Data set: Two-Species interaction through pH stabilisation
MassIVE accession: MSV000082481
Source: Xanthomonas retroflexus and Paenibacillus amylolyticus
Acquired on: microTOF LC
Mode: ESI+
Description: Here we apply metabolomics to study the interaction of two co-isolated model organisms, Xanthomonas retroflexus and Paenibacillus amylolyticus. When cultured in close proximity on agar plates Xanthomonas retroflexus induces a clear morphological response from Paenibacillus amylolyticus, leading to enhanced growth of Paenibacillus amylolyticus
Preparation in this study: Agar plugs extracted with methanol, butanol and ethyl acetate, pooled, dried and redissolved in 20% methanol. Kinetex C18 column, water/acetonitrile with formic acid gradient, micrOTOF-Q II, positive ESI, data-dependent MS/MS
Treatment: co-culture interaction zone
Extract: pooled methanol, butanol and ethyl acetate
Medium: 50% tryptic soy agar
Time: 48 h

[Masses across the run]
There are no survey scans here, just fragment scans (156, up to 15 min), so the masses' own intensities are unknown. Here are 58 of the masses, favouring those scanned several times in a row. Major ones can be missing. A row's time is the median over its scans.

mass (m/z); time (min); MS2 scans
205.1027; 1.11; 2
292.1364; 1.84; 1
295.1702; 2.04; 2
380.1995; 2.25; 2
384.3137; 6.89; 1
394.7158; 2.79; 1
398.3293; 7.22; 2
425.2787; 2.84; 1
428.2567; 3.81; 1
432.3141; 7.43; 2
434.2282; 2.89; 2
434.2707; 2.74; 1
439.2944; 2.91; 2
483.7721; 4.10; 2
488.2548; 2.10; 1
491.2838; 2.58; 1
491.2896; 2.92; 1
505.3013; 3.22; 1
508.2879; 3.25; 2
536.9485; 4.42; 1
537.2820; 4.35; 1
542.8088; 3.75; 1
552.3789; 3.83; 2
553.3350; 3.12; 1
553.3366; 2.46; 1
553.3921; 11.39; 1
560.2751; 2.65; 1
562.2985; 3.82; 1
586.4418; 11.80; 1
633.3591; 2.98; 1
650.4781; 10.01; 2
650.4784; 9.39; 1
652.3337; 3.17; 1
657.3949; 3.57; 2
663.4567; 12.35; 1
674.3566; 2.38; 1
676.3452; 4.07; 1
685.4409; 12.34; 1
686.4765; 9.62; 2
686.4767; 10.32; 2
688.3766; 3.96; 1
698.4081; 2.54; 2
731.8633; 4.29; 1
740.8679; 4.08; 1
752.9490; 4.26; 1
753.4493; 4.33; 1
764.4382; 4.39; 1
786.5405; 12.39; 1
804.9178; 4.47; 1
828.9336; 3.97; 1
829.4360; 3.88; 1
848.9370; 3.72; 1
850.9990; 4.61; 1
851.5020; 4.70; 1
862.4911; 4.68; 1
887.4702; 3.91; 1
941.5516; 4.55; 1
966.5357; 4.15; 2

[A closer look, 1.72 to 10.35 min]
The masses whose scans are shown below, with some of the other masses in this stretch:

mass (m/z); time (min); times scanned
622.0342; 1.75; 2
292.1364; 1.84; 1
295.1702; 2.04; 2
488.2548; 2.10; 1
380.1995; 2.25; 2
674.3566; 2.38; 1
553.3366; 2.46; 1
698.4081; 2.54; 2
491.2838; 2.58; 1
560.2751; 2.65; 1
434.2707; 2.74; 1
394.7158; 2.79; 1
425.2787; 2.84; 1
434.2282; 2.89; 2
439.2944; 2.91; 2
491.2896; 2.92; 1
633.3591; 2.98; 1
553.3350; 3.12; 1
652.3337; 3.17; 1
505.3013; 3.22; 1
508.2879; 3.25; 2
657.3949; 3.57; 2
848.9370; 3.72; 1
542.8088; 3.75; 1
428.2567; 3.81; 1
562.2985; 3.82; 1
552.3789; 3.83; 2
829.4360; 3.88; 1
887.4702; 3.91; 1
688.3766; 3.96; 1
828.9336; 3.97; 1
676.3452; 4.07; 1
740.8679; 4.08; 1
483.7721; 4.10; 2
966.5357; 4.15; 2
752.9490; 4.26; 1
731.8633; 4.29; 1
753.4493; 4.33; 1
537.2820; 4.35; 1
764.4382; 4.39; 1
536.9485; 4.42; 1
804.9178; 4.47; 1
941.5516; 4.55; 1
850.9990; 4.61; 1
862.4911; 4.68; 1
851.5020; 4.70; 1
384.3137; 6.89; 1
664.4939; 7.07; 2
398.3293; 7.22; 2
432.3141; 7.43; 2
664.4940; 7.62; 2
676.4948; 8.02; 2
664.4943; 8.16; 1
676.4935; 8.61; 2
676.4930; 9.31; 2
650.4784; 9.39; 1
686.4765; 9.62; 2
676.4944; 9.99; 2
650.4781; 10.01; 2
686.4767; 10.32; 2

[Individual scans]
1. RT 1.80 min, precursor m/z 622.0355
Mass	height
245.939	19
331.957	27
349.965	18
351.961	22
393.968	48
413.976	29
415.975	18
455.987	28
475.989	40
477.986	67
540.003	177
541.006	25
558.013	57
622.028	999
Reads as inorganic or metal-containing ion. A better scan would help confirm this. (p = 0.59)

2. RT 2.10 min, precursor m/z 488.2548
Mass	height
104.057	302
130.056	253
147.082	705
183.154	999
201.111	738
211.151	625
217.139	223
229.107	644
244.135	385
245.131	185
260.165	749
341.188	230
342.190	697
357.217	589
C21H38N5O6S+; most likely C21H37N5O6S as [M+H]+. No structure assigned. (p = 0.71).
Fragment ions:
147.082 C10H11O+
217.139 C10H21N2OS+

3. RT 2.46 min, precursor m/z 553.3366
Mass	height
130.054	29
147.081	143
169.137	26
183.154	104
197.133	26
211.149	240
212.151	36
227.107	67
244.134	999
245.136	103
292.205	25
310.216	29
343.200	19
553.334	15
Best ion formula, uncertain: C26H45N6O7+. (p = 0.54).
Candidates for C26H44N6O7 [M+H]+, with the chance of each:
CC(C)CC(N)C(=O)N1CCCC1C(=O)NC(C(=O)N1CCCC1C(=O)NC(CCC(N)=O)C(=O)O)C(C)C, p=0.22
other, p=0.78
Fragment ions:
147.081 C10H11O+
211.149 C16H19+
244.134 C15H18NO2+
553.334 C26H45N6O7+ (precursor)

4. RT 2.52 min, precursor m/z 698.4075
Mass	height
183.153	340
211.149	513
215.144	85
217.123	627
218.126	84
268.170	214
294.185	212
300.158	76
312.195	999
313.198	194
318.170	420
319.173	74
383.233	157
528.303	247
C32H56N7O10+; most likely C32H55N7O10 as [M+H]+. No structure assigned. (p = 0.99).
Fragment ions:
211.149 C16H19+
215.144 C15H19O+

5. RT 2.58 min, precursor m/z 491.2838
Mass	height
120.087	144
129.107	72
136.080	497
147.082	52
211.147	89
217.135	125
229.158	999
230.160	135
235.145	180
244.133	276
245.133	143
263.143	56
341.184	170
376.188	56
C25H39N4O6+; most likely C25H38N4O6 as [M+H]+. No structure assigned. A better scan would help confirm this. (p = 0.80).
Candidates for C25H38N4O6 [M+H]+, with the chance of each:
tyrosyl-l-valyl-l-prolyl-l-leucine, CC(C)CC(NC(=O)C1CCCN1C(=O)C(NC(=O)C(N)Cc1ccc(O)cc1)C(C)C)C(=O)O, p=0.09
CCC(C)C(NC(=O)C1CCCN1C(=O)C(NC(=O)C(N)Cc1ccc(O)cc1)C(C)C)C(=O)O (in silico), p=0.04
other, p=0.87
Fragment ions:
147.082 C10H11O+
217.135 C13H17N2O+
235.145 C13H19N2O2+
245.133 C19H17+

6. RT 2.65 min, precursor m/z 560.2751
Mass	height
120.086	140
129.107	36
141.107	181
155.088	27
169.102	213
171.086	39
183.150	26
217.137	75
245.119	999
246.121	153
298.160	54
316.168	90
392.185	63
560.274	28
Likely CC(N)C(=O)N1CCCC1C(=O)NC(Cc1ccccc1)C(=O)N1CCCC1C(=O)NC(CCC(=O)O)C(=O)O or a close isomer (C27H37N5O8, [M+H]+). (p = 0.75).
Fragment ions:
169.102 C13H13+
217.137 C13H17N2O+
245.119 C15H17O3+
560.274 C27H38N5O8+ (precursor)

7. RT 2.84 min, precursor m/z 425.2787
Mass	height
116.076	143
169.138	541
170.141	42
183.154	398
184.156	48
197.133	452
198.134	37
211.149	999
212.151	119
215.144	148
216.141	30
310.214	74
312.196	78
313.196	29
C21H37N4O5+; most likely C21H36N4O5 as [M+H]+. No structure assigned. A better scan would help confirm this. (p = 0.84).
Candidates for C21H36N4O5 [M+H]+, with the chance of each:
CC(C)CC(N)C(=O)N1CCCC1C(=O)NC(C(=O)N1CCCC1C(=O)O)C(C)C (in silico), p=0.12
CCC(C)C(N)C(=O)N1CCCC1C(=O)NC(C(=O)N1CCCC1C(=O)O)C(C)C (in silico), p=0.04
other, p=0.84
Fragment ions:
197.133 C15H17+
211.149 C16H19+
215.144 C15H19O+
310.214 C16H28N3O3+

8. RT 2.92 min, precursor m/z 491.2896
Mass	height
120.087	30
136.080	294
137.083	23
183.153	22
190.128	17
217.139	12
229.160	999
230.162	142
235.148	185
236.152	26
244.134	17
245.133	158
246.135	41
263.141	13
Ion formula C25H39N4O6+; adduct and structure open. (p = 0.99). Class: Carboxylic acids and derivatives.
Fragment ions:
229.160 C16H21O+
235.148 C18H19+

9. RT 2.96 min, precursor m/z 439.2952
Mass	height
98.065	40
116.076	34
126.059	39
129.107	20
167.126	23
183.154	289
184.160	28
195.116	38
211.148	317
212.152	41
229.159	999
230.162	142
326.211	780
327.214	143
C22H39N4O5+; most likely C22H38N4O5 as [M+H]+. No structure assigned. (p = 0.98). Class: Polypeptides.
Candidates for C22H38N4O5 [M+H]+, with the chance of each:
CC(C)CC(N)C(=O)N1CCCC1C(=O)N1CCCC1C(=O)NC(CC(C)C)C(=O)O, p=0.09
CCC(C)C(N)C(=O)N1CCCC1C(=O)N1CCCC1C(=O)NC(CC(C)C)C(=O)O (in silico), p=0.07
CCC(C)C(NC(=O)C1CCCN1C(=O)C1CCCN1C(=O)C(N)CC(C)C)C(=O)O (in silico), p=0.04
CCC(C)C(N)C(=O)N1CCCC1C(=O)N1CCCC1C(=O)NC(C(=O)O)C(C)CC (in silico), p=0.04
other, p=0.76
Fragment ions:
211.148 C16H19+
229.159 C16H21O+

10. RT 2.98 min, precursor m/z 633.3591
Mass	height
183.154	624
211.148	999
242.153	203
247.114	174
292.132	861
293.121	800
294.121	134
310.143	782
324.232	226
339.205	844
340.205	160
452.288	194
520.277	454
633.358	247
C31H49N6O8+; most likely C31H48N6O8 as [M+H]+. No structure assigned. A better scan would help confirm this. (p = 0.88).
Fragment ions:
211.148 C16H19+
520.277 C25H38N5O7+
633.358 C31H49N6O8+ (precursor)

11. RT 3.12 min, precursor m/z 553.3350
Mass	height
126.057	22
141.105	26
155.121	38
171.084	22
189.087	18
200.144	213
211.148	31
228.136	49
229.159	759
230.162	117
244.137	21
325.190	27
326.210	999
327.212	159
[M+H]+ of C26H44N6O7; a weak lead is CCC(C)C(NC(=O)C(N)CC(N)=O)C(=O)N1CCCC1C(=O)N1CCCC1C(=O)NC(CC(C)C)C(=O)O or something close to it. A better scan would help confirm this. (p = 0.51).
Candidates for C26H44N6O7 [M+H]+, with the chance of each:
CCC(C)C(NC(=O)C(N)CC(N)=O)C(=O)N1CCCC1C(=O)N1CCCC1C(=O)NC(CC(C)C)C(=O)O, p=0.29
CCC(C)C(NC(=O)C1CCCN1C(=O)C1CCCN1C(=O)C(NC(=O)C(N)CC(N)=O)C(C)CC)C(=O)O (in silico), p=0.04
other, p=0.67
Fragment ions:
200.144 C14H18N+
228.136 C10H18N3O3+
229.159 C16H21O+

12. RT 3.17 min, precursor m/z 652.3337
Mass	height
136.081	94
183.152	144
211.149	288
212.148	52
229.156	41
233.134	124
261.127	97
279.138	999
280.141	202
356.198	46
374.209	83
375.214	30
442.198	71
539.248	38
C34H46N5O8+; most likely C34H45N5O8 as [M+H]+. No structure assigned. (p = 0.97).
Candidates for C34H45N5O8 [M+H]+, with the chance of each:
CC(C)CC(N)C(=O)N1CCCC1C(=O)NC(Cc1ccc(O)cc1)C(=O)N1CCCC1C(=O)NC(Cc1ccc(O)cc1)C(=O)O, p=0.46
CCC(C)C(N)C(=O)N1CCCC1C(=O)NC(Cc1ccc(O)cc1)C(=O)N1CCCC1C(=O)NC(Cc1ccc(O)cc1)C(=O)O (in silico), p=0.06
other, p=0.48
Fragment ions:
211.149 C16H19+
229.156 C11H21N2O3+
233.134 C18H17+

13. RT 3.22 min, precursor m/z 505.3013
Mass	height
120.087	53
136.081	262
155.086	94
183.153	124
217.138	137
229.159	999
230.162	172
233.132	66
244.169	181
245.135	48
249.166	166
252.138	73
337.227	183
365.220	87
[M+H]+ of C26H40N4O6; a weak lead is CCC(C)C(NC(=O)C1CCCN1C(=O)C(NC(=O)C(N)Cc1ccc(O)cc1)C(C)CC)C(=O)O or something close to it. A better scan would help confirm this. (p = 0.50).
Candidates for C26H40N4O6 [M+H]+, with the chance of each:
CCC(C)C(NC(=O)C1CCCN1C(=O)C(NC(=O)C(N)Cc1ccc(O)cc1)C(C)CC)C(=O)O, p=0.27
other, p=0.73
Fragment ions:
155.086 C12H11+
229.159 C16H21O+
245.135 C19H17+
249.166 C19H21+
365.220 C18H29N4O4+

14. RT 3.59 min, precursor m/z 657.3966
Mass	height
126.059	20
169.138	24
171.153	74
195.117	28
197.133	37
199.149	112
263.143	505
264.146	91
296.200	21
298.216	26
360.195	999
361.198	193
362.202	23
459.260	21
[M+H]+ of C34H52N6O7; a weak lead is CC(C)C(N)C(=O)NC(C(=O)NC(C(=O)N1CCCC1C(=O)N1CCCC1C(=O)NC(Cc1ccccc1)C(=O)O)C(C)C)C(C)C or something close to it. A better scan would help confirm this. (p = 0.68).
Fragment ions:
199.149 C15H19+

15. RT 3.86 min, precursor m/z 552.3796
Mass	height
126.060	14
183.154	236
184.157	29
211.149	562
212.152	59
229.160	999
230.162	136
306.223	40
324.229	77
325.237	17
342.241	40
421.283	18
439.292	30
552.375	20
C28H50N5O6+; most likely C28H49N5O6 as [M+H]+. No structure assigned. (p = 0.94).
Candidates for C28H49N5O6 [M+H]+, with the chance of each:
CCC(C)C(N)C(=O)N1CCCC1C(=O)NC(C(=O)N1CCCC1C(=O)NC(C(=O)O)C(C)CC)C(C)CC (in silico), p=0.16
CC(C)CC(N)C(=O)N1CCCC1C(=O)NC(CC(C)C)C(=O)N1CCCC1C(=O)NC(CC(C)C)C(=O)O, p=0.05
other, p=0.79
Fragment ions:
211.149 C16H19+
229.160 C16H21O+
306.223 C17H28N3O2+
552.375 C28H50N5O6+ (precursor)

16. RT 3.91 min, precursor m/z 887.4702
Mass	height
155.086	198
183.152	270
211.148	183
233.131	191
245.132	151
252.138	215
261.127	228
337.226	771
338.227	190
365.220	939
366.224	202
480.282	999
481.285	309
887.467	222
Best ion formula, uncertain: C46H63N8O10+. A better scan would help confirm this. (p = 0.72).
Candidates for C46H62N8O10 [M+H]+, with the chance of each:
CCC(C)C(NC(=O)C1CCCN1C(=O)CNC(=O)C1CCCN1C(=O)C(Cc1ccccc1)NC(=O)C1CCCN1C(=O)C(N)Cc1ccc(O)cc1)C(=O)N1CCCC1C(=O)O, p=0.26
other, p=0.74
Fragment ions:
155.086 C12H11+
183.152 C10H19N2O+
211.148 C16H19+
233.131 C13H17N2O2+
887.467 C46H63N8O10+ (precursor)

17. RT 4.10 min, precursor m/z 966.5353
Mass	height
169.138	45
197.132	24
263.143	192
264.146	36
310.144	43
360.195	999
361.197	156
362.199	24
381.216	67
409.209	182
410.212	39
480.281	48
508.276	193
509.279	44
Best ion formula, uncertain: C48H72N9O12+. A better scan would help confirm this. (p = 0.67)

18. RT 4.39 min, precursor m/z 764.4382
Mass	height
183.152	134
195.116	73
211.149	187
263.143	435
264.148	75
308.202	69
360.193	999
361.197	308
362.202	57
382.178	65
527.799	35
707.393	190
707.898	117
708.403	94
Best ion formula, uncertain: C38H59N7NaO8+. This ion alone may not settle the call. (p = 0.54)

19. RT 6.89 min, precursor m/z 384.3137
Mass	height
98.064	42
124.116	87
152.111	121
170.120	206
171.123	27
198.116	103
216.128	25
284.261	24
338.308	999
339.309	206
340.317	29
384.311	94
Best ion formula, uncertain: C22H42NO4+. (p = 0.75).
Fragment ions:
170.120 C9H16NO2+
338.308 C21H40NO2+
384.311 C22H42NO4+ (precursor)

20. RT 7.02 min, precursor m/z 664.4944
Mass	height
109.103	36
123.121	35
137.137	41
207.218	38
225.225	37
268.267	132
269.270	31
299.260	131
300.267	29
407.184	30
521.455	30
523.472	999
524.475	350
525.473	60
Lipid PE 30:0 (C35H70NO8P, [M+H]+); chains and positions are not fixed. (p = 0.99).
Fragment ions:
268.267 C17H34NO+
299.260 C18H35O3+
523.472 C33H63O4+

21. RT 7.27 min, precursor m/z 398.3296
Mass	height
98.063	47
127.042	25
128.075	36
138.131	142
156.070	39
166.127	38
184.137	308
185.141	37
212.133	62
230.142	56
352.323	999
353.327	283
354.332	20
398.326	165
Best ion formula, uncertain: C23H44NO4+. (p = 0.75).
Fragment ions:
230.142 C11H20NO4+
352.323 C22H42NO2+
398.326 C23H44NO4+ (precursor)

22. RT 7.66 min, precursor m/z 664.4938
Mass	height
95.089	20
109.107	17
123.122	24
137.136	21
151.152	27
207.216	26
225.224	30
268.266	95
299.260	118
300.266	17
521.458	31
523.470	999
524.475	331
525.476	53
Ion formula C35H71NO8P+; adduct and structure open. (p = 1.00).
Fragment ions:
268.266 C17H34NO+
299.260 C18H35O3+

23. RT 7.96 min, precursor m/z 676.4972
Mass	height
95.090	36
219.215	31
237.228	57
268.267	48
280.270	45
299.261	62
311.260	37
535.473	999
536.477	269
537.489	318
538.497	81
Ion formula C36H71NO8P+; adduct and structure open. (p = 1.00).
Fragment ions:
268.267 C17H34NO+
299.261 C18H35O3+
535.473 C34H63O4+
537.489 C34H65O4+

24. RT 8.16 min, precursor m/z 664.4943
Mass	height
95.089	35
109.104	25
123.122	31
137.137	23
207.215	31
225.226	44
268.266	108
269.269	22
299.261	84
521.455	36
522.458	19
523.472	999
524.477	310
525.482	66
Likely the lipid PE 30:0 (C35H70NO8P, [M+H]+). A better scan would help confirm this. (p = 0.74).
Fragment ions:
268.266 C17H34NO+
299.261 C18H35O3+
523.472 C33H63O4+

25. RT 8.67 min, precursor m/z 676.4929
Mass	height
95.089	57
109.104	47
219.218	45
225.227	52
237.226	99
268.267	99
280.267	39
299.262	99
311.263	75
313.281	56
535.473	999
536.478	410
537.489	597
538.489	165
C36H71NO8P+; most likely C36H70NO8P as [M+H]+. No structure assigned. (p = 0.99). Class: Glycerophospholipids.
Fragment ions:
109.104 C8H13+
268.267 C17H34NO+
299.262 C18H35O3+
535.473 C34H63O4+
537.489 C34H65O4+
538.489 C33H64NO4+

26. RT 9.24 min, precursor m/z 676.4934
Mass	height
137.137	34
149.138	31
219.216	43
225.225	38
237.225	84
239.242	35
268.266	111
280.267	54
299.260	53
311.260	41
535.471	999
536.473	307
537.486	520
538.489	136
C36H71NO8P+; most likely C36H70NO8P as [M+H]+. No structure assigned. (p = 0.99).
Fragment ions:
237.225 C16H29O+
268.266 C17H34NO+
280.267 C18H34NO+
299.260 C18H35O3+
311.260 C19H35O3+
535.471 C34H63O4+

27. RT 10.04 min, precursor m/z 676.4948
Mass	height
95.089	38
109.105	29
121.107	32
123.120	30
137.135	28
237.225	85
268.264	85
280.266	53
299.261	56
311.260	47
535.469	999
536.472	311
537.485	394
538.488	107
Ion formula C36H71NO8P+; adduct and structure open. (p = 1.00). Class: Glycerophospholipids.
Fragment ions:
237.225 C16H29O+
268.264 C17H34NO+
280.266 C18H34NO+
299.261 C18H35O3+
311.260 C19H35O3+

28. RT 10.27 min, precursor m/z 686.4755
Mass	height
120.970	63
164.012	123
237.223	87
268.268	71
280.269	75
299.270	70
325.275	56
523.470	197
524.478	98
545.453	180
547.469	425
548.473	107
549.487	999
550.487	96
Lipid PE 30:0 (C35H70NO8P, [M+Na]+); chains and positions are not fixed. This ion alone may not settle the call. (p = 0.91).
Fragment ions:
120.970 C2H2O4P+
545.453 C33H62NaO4+
549.487 C33H66NaO4+

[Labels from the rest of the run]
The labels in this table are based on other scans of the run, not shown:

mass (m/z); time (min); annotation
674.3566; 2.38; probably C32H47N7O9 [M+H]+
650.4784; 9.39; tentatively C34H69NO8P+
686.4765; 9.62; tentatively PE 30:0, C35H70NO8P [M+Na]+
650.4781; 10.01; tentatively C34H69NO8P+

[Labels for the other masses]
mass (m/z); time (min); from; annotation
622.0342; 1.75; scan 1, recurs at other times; probably an inorganic or metal-containing ion (perhaps background, or a peak's tail)
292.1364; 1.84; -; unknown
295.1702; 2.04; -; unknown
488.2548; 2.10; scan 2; probably C21H37N5O6S [M+H]+
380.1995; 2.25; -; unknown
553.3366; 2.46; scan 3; tentatively C26H45N6O7+
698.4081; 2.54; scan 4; probably C32H55N7O10 [M+H]+
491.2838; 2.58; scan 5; probably C25H38N4O6 [M+H]+
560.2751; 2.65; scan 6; likely CC(N)C(=O)N1CCCC1C(=O)NC(Cc1ccccc1)C(=O)N1CCCC1C(=O)NC(CCC(=O)O)C(=O)O or an isomer, C27H37N5O8 [M+H]+
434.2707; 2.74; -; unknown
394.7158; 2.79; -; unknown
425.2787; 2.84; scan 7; probably C21H36N4O5 [M+H]+
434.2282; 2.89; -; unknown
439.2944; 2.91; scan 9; probably C22H38N4O5 [M+H]+
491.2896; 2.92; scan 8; C25H39N4O6+
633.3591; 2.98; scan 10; probably C31H48N6O8 [M+H]+
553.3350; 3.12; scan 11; tentatively CCC(C)C(NC(=O)C(N)CC(N)=O)C(=O)N1CCCC1C(=O)N1CCCC1C(=O)NC(CC(C)C)C(=O)O or an isomer, C26H44N6O7 [M+H]+
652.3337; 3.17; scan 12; probably C34H45N5O8 [M+H]+
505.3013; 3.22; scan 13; tentatively CCC(C)C(NC(=O)C1CCCN1C(=O)C(NC(=O)C(N)Cc1ccc(O)cc1)C(C)CC)C(=O)O or an isomer, C26H40N4O6 [M+H]+
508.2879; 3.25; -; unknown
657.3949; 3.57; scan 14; tentatively CC(C)C(N)C(=O)NC(C(=O)NC(C(=O)N1CCCC1C(=O)N1CCCC1C(=O)NC(Cc1ccccc1)C(=O)O)C(C)C)C(C)C or an isomer, C34H52N6O7 [M+H]+
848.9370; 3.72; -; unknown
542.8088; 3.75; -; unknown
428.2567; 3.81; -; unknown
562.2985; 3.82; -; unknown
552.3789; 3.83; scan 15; probably C28H49N5O6 [M+H]+
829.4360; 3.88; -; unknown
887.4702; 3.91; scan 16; tentatively C46H63N8O10+
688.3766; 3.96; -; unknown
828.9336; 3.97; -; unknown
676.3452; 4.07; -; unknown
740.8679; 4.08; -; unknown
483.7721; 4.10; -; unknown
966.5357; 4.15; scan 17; tentatively C48H72N9O12+
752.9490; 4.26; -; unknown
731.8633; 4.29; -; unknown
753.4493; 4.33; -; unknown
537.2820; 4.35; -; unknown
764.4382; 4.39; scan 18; tentatively C38H59N7NaO8+
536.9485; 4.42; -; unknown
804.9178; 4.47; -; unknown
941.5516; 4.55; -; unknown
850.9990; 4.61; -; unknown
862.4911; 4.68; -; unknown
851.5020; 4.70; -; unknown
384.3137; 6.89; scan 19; tentatively C22H42NO4+
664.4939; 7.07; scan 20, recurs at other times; PE 30:0, C35H70NO8P [M+H]+ (perhaps background, or a peak's tail)
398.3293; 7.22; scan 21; tentatively C23H44NO4+
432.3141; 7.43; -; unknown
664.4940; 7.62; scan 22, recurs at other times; C35H71NO8P+ (perhaps background, or a peak's tail)
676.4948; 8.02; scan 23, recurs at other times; C36H71NO8P+ (perhaps background, or a peak's tail)
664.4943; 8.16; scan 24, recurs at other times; likely PE 30:0, C35H70NO8P [M+H]+ (perhaps background, or a peak's tail)
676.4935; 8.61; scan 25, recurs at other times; probably C36H70NO8P [M+H]+ (perhaps background, or a peak's tail)
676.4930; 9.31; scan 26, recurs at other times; probably C36H70NO8P [M+H]+ (perhaps background, or a peak's tail)
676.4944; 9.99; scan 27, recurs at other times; C36H71NO8P+ (perhaps background, or a peak's tail)
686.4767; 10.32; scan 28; likely PE 30:0, C35H70NO8P [M+Na]+